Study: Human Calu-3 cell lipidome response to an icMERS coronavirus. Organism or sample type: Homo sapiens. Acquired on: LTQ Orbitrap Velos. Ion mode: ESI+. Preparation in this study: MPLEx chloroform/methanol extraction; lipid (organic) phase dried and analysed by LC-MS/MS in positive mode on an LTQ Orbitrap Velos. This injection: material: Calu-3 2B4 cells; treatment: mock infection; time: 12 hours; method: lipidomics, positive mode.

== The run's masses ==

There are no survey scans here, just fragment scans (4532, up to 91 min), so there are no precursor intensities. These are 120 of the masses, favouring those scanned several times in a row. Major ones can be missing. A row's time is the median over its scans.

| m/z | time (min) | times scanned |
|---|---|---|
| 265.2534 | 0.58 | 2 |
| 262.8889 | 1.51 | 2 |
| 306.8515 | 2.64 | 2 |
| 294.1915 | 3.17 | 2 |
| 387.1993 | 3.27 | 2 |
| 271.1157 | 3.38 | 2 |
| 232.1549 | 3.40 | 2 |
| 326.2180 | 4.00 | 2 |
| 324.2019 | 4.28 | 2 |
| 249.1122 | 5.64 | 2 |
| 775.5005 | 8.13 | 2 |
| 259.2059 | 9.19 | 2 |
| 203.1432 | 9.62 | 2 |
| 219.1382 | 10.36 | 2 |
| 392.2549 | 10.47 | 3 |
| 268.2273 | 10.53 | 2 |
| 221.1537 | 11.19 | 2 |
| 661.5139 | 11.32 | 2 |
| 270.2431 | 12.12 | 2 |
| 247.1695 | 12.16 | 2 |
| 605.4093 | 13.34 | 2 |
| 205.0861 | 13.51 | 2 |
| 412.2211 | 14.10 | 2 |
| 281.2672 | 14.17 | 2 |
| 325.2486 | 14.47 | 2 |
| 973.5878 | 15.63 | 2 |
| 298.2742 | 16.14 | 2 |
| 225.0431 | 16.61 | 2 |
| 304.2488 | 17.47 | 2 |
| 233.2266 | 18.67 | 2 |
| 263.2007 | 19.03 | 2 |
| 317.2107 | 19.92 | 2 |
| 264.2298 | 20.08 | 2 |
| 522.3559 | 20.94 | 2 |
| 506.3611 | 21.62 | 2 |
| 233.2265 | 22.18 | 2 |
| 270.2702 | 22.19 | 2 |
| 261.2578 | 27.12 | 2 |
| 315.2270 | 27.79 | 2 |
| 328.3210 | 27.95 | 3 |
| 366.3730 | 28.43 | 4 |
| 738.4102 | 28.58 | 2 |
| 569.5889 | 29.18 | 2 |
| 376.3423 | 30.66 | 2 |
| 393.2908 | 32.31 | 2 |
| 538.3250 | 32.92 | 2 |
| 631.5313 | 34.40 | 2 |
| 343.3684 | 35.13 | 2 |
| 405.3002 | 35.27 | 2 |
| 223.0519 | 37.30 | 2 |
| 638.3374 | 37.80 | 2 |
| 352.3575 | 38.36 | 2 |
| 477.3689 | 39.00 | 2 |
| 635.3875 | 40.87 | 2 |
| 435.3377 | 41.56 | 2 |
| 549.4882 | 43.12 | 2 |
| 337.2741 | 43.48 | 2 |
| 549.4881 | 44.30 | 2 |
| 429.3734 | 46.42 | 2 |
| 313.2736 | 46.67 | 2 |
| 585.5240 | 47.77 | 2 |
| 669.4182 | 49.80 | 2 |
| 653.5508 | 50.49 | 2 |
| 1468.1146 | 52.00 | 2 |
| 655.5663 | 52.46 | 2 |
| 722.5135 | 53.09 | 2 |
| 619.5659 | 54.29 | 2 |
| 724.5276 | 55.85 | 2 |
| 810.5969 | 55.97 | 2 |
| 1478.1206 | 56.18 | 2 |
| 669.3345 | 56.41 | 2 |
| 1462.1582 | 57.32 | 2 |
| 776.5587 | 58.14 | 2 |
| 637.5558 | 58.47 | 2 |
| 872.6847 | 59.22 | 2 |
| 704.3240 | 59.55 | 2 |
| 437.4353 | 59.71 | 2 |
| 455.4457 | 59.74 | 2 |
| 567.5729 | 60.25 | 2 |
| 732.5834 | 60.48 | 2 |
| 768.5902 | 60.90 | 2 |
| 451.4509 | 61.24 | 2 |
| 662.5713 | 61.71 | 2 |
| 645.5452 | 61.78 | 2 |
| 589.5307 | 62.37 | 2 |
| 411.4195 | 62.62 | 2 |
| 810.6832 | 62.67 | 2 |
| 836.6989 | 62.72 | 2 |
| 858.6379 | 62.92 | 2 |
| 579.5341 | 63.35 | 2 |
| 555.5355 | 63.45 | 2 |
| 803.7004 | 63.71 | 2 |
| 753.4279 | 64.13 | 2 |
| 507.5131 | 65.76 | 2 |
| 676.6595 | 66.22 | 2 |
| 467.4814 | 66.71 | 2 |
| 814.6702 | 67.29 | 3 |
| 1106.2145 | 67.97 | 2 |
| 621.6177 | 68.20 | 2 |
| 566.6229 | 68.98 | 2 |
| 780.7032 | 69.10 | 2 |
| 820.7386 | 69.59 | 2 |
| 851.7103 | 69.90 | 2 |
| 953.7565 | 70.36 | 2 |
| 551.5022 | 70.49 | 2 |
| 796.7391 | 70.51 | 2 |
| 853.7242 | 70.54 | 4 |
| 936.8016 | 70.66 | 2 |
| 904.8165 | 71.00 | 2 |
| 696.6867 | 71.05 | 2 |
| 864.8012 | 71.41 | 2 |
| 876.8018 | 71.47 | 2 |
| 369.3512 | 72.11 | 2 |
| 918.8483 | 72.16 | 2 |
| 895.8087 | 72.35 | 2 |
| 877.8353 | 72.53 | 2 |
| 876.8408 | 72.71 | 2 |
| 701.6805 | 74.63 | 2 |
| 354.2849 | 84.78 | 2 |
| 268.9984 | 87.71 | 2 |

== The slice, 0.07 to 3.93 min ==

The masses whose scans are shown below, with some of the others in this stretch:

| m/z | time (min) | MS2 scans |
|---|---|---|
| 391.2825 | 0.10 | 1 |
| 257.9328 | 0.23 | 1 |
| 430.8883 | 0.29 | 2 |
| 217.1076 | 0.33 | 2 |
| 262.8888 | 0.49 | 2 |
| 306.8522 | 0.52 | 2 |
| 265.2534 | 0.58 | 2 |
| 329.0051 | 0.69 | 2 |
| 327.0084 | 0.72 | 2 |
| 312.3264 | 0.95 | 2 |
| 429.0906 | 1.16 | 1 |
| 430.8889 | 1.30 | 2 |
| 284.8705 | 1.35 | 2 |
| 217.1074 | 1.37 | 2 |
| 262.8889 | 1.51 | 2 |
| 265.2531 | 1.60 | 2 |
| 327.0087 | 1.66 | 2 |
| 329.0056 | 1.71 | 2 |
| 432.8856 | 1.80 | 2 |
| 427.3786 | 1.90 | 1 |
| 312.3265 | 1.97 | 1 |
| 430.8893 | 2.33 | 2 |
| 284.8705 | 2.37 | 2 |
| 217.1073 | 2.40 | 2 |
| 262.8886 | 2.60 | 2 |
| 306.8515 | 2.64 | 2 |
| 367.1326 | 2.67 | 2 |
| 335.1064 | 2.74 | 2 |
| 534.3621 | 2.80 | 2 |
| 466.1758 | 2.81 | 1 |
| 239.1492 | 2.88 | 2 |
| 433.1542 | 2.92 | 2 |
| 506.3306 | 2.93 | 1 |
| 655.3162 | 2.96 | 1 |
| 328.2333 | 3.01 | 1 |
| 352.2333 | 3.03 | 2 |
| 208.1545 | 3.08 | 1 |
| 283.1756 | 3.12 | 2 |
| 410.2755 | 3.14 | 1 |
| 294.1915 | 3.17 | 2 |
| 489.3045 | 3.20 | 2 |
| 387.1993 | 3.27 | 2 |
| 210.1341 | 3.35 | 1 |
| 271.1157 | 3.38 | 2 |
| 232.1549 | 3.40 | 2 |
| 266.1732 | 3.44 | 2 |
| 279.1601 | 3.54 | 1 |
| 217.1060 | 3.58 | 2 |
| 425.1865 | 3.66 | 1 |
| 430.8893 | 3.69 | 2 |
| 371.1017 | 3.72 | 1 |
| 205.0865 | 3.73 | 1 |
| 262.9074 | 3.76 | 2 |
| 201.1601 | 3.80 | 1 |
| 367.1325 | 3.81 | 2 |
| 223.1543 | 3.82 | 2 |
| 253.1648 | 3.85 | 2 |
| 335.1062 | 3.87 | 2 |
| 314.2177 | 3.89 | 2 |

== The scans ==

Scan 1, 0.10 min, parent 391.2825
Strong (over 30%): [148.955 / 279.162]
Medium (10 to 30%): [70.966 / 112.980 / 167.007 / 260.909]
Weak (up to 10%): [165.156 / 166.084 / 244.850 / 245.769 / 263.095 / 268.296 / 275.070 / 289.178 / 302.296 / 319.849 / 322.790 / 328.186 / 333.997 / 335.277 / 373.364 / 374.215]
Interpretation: Ion formula probably C24H39O4+. This scan alone may not settle the call. Much of the strong signal is not assigned to this ion.

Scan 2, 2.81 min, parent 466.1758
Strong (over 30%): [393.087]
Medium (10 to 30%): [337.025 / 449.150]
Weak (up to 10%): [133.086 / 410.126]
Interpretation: Ion formula probably C19H34NO8P2+. Another ion of the same compound would help confirm this. Confidence 0.53.
Fragment ions: 337.025 = C11H15O8P2+; 393.087 = C15H23O8P2+ (loss of C4H11N); 449.150 = C19H31O8P2+ (loss of NH3)

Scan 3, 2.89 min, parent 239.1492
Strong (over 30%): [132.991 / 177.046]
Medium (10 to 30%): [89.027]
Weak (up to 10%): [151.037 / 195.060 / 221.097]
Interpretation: Ion formula C10H23O6+; adduct and structure open. This scan alone may not settle the call. Much of the strong signal is not assigned to this ion.

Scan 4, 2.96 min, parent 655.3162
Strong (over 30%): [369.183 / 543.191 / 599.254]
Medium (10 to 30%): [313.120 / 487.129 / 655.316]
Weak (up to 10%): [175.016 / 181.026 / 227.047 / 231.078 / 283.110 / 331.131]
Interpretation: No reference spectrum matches. Tentative formulas, best first: C40H44N2NaO5+, score 0.22. Losses from the precursor: C4H8 to 599.254.

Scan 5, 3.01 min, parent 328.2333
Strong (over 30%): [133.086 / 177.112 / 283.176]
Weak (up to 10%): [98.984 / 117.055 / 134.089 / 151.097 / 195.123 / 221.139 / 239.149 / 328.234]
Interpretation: Ion C14H34NO7+, likely [M+NH4]+ of C14H30O7; structure open. Confidence 0.81. Class: Organooxygen compounds.
Possible structures for C14H30O7 [M+NH4]+ (probability): 0.47 CCOCCOCCOCCOCCOCCOCCO; 0.53 other
Fragment ions: 133.086 = C6H13O3+; 177.112 = C8H17O4+; 195.123 = C8H19O5+; 239.149 = C10H23O6+ (loss of C4H11NO); 283.176 = C12H27O7+ (loss of C2H7N); 328.234 = precursor

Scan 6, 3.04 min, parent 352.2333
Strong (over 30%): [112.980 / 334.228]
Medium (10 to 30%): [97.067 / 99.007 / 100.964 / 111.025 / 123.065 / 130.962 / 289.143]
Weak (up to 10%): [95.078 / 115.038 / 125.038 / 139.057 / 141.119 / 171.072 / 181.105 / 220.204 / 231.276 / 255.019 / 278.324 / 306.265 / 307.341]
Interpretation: Ion formula C16H34NO7+; adduct and structure open. This scan alone may not settle the call. Much of the strong signal is not assigned to this ion.

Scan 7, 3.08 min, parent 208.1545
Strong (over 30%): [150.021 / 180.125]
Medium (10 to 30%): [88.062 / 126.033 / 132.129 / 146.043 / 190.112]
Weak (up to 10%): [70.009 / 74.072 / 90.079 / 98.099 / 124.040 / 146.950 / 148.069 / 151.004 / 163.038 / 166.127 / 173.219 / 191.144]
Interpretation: Ion formula probably C9H22NO4+. This scan alone may not settle the call. Much of the strong signal is not assigned to this ion.

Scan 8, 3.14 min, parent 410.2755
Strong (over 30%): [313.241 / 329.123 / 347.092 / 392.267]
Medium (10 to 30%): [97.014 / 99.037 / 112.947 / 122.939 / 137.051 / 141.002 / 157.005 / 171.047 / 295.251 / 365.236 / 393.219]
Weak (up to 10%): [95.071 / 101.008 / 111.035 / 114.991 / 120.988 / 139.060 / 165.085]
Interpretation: Ion formula probably C19H40NO8+. This scan alone may not settle the call. Much of the strong signal is not assigned to this ion.

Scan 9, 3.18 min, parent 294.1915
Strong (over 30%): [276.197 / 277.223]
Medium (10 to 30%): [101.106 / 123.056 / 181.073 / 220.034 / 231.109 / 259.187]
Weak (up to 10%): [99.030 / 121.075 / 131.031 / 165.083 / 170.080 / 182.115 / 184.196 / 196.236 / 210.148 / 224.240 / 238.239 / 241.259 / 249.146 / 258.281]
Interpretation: Ion formula probably C13H28NO6+. This scan alone may not settle the call. Much of the strong signal is not assigned to this ion.

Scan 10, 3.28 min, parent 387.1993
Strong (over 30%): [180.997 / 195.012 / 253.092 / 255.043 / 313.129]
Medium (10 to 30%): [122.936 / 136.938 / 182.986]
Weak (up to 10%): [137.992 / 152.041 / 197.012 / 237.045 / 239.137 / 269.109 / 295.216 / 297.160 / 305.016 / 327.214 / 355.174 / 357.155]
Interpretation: Ion formula probably C17H32NaO8+. This scan alone may not settle the call.

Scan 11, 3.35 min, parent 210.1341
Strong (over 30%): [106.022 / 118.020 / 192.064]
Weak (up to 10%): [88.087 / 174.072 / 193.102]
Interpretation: Ion formula probably C8H20NO5+. This scan alone may not settle the call. Much of the strong signal is not assigned to this ion.

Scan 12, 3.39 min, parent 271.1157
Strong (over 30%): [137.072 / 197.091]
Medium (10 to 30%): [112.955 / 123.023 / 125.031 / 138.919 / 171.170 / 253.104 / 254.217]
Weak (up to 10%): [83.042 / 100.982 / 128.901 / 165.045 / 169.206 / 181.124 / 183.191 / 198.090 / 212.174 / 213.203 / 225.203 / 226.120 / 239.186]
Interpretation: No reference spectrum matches. No confident formula. Losses from the precursor: H2O to 253.104. Fragments with one fitting formula: 137.072 C7H9N2O+.

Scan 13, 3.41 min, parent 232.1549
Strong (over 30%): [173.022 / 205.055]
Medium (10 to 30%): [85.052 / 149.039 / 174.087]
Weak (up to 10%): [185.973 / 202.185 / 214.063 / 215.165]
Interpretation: Ion formula probably C11H22NO4+. This scan alone may not settle the call. Much of the strong signal is not assigned to this ion.

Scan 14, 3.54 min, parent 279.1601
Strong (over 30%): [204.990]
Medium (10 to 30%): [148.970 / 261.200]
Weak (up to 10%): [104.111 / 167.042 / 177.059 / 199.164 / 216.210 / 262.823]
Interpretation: Ion formula C16H23O4+; adduct and structure open. This scan alone may not settle the call. Much of the strong signal is not assigned to this ion.

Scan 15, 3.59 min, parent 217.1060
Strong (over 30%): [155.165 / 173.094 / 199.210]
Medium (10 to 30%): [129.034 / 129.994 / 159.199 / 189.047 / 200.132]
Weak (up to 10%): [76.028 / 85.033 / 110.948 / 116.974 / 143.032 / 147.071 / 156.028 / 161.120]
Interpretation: Ion formula probably C10H17O5+. This scan alone may not settle the call. Much of the strong signal is not assigned to this ion.

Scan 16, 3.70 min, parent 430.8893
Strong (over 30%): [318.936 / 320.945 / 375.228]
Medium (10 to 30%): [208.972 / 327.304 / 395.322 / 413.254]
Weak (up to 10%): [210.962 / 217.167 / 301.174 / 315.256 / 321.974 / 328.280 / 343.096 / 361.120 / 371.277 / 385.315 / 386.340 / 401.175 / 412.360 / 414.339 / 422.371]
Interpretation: Likely inorganic or metal-containing ion. This scan alone may not settle the call. Confidence 0.77.

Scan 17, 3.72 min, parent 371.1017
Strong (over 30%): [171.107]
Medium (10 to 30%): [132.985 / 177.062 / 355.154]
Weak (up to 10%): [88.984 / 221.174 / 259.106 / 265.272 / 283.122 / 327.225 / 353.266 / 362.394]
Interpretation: Likely siloxane background ion. This scan alone may not settle the call. Confidence 0.93.

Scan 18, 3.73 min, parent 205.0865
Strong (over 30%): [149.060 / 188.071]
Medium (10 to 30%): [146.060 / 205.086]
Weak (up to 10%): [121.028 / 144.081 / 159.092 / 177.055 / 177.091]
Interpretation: Probably not a sample metabolite as such: calcium adduct ion, CaC7H16N3Na+. Confidence 0.63.

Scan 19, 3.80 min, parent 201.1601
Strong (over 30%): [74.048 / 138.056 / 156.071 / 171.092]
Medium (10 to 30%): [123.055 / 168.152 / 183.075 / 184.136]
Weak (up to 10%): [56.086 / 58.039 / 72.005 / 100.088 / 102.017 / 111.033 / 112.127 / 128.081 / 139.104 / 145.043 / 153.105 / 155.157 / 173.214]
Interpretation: Ion formula probably C10H21N2O2+. Much of the strong signal is not assigned to this ion.

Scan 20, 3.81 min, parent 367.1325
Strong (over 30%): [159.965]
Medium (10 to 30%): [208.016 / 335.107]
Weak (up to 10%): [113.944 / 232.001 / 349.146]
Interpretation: Ion formula C17H23N2O5S+; adduct and structure open. This scan alone may not settle the call. Much of the strong signal is not assigned to this ion.

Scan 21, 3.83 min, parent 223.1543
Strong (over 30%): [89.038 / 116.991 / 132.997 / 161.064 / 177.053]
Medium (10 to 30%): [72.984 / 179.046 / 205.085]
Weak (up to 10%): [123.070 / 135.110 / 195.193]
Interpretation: Ion formula C10H23O5+; adduct and structure open. This scan alone may not settle the call. Much of the strong signal is not assigned to this ion.

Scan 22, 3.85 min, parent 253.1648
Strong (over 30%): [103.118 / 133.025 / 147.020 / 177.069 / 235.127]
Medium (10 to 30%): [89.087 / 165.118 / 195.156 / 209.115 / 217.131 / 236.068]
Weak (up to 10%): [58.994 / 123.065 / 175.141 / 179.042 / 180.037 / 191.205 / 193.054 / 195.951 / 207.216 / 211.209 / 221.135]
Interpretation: Ion formula C11H25O6+; adduct and structure open. This scan alone may not settle the call. Much of the strong signal is not assigned to this ion.

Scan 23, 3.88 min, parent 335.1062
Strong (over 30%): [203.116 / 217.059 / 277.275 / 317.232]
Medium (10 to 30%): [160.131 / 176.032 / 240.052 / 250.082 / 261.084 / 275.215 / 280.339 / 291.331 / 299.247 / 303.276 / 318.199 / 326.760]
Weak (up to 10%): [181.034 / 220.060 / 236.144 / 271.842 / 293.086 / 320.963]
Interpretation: Ion formula C16H19N2O4S+; adduct and structure open. This scan alone may not settle the call. Much of the strong signal is not assigned to this ion.

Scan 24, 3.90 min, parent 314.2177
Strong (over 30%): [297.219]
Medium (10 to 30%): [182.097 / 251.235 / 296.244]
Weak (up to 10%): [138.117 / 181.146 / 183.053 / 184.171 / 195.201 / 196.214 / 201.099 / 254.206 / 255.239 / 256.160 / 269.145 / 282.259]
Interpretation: Ion formula C13H32NO7+; adduct and structure open. This scan alone may not settle the call. Much of the strong signal is not assigned to this ion.

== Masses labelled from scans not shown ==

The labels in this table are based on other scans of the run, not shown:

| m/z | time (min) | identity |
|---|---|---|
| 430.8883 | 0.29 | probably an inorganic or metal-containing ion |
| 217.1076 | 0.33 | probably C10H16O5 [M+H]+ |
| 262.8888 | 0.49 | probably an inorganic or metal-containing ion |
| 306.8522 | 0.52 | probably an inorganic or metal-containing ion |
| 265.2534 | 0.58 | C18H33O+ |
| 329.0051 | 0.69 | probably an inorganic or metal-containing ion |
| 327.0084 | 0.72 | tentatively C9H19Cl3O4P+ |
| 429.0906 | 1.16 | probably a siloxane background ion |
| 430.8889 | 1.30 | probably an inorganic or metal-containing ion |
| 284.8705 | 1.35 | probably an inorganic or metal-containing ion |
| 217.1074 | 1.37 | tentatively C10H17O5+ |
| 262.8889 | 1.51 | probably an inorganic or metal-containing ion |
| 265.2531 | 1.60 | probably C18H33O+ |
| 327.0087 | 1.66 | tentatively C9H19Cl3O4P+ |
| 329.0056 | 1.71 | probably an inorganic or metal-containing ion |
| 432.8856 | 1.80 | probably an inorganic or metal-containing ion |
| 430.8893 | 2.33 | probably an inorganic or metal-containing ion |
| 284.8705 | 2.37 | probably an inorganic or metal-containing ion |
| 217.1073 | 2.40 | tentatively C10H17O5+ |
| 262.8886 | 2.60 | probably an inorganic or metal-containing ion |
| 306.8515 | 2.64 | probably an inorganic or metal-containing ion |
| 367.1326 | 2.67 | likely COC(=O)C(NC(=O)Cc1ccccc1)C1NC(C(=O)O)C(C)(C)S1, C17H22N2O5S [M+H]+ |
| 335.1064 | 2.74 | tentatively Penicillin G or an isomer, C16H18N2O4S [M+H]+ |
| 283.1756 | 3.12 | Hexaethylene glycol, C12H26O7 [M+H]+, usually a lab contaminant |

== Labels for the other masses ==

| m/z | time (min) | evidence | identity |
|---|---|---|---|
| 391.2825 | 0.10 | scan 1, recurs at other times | tentatively C24H39O4+ (the spectrum may be mixed) (perhaps background, or a peak's tail) |
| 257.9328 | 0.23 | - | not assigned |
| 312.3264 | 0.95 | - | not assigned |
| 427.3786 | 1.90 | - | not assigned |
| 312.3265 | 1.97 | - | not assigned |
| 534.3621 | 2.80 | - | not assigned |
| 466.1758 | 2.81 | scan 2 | tentatively C19H34NO8P2+ |
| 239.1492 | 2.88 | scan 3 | probably C10H23O6+ (the spectrum may be mixed) |
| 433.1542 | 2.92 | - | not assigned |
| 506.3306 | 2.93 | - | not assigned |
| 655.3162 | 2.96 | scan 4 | not assigned |
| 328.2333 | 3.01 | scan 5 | probably C14H30O7 [M+NH4]+ |
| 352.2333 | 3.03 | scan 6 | probably C16H34NO7+ (the spectrum may be mixed) |
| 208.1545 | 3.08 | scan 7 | tentatively C9H22NO4+ (the spectrum may be mixed) |
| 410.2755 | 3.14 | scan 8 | tentatively C19H40NO8+ (the spectrum may be mixed) |
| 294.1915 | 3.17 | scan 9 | tentatively C13H28NO6+ (the spectrum may be mixed) |
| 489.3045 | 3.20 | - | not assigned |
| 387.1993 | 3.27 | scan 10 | tentatively C17H32NaO8+ |
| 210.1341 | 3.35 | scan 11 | tentatively C8H20NO5+ (the spectrum may be mixed) |
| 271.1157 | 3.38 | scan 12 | not assigned |
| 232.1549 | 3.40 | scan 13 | tentatively C11H22NO4+ (the spectrum may be mixed) |
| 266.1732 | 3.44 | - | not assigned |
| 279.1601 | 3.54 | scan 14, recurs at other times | probably C16H23O4+ (the spectrum may be mixed) (perhaps background, or a peak's tail) |
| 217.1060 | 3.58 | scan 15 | tentatively C10H17O5+ (the spectrum may be mixed) |
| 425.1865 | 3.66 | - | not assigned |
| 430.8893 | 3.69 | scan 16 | probably an inorganic or metal-containing ion |
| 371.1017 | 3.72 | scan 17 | probably a siloxane background ion |
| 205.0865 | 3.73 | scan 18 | probably a calcium adduct ion |
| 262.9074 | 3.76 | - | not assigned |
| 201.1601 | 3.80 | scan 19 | tentatively C10H21N2O2+ (the spectrum may be mixed) |
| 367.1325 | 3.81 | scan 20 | probably C17H23N2O5S+ (the spectrum may be mixed) |
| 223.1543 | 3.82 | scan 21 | probably C10H23O5+ (the spectrum may be mixed) |
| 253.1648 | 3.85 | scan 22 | probably C11H25O6+ (the spectrum may be mixed) |
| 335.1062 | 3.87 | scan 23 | probably C16H19N2O4S+ (the spectrum may be mixed) |
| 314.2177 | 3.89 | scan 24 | probably C13H32NO7+ (the spectrum may be mixed) |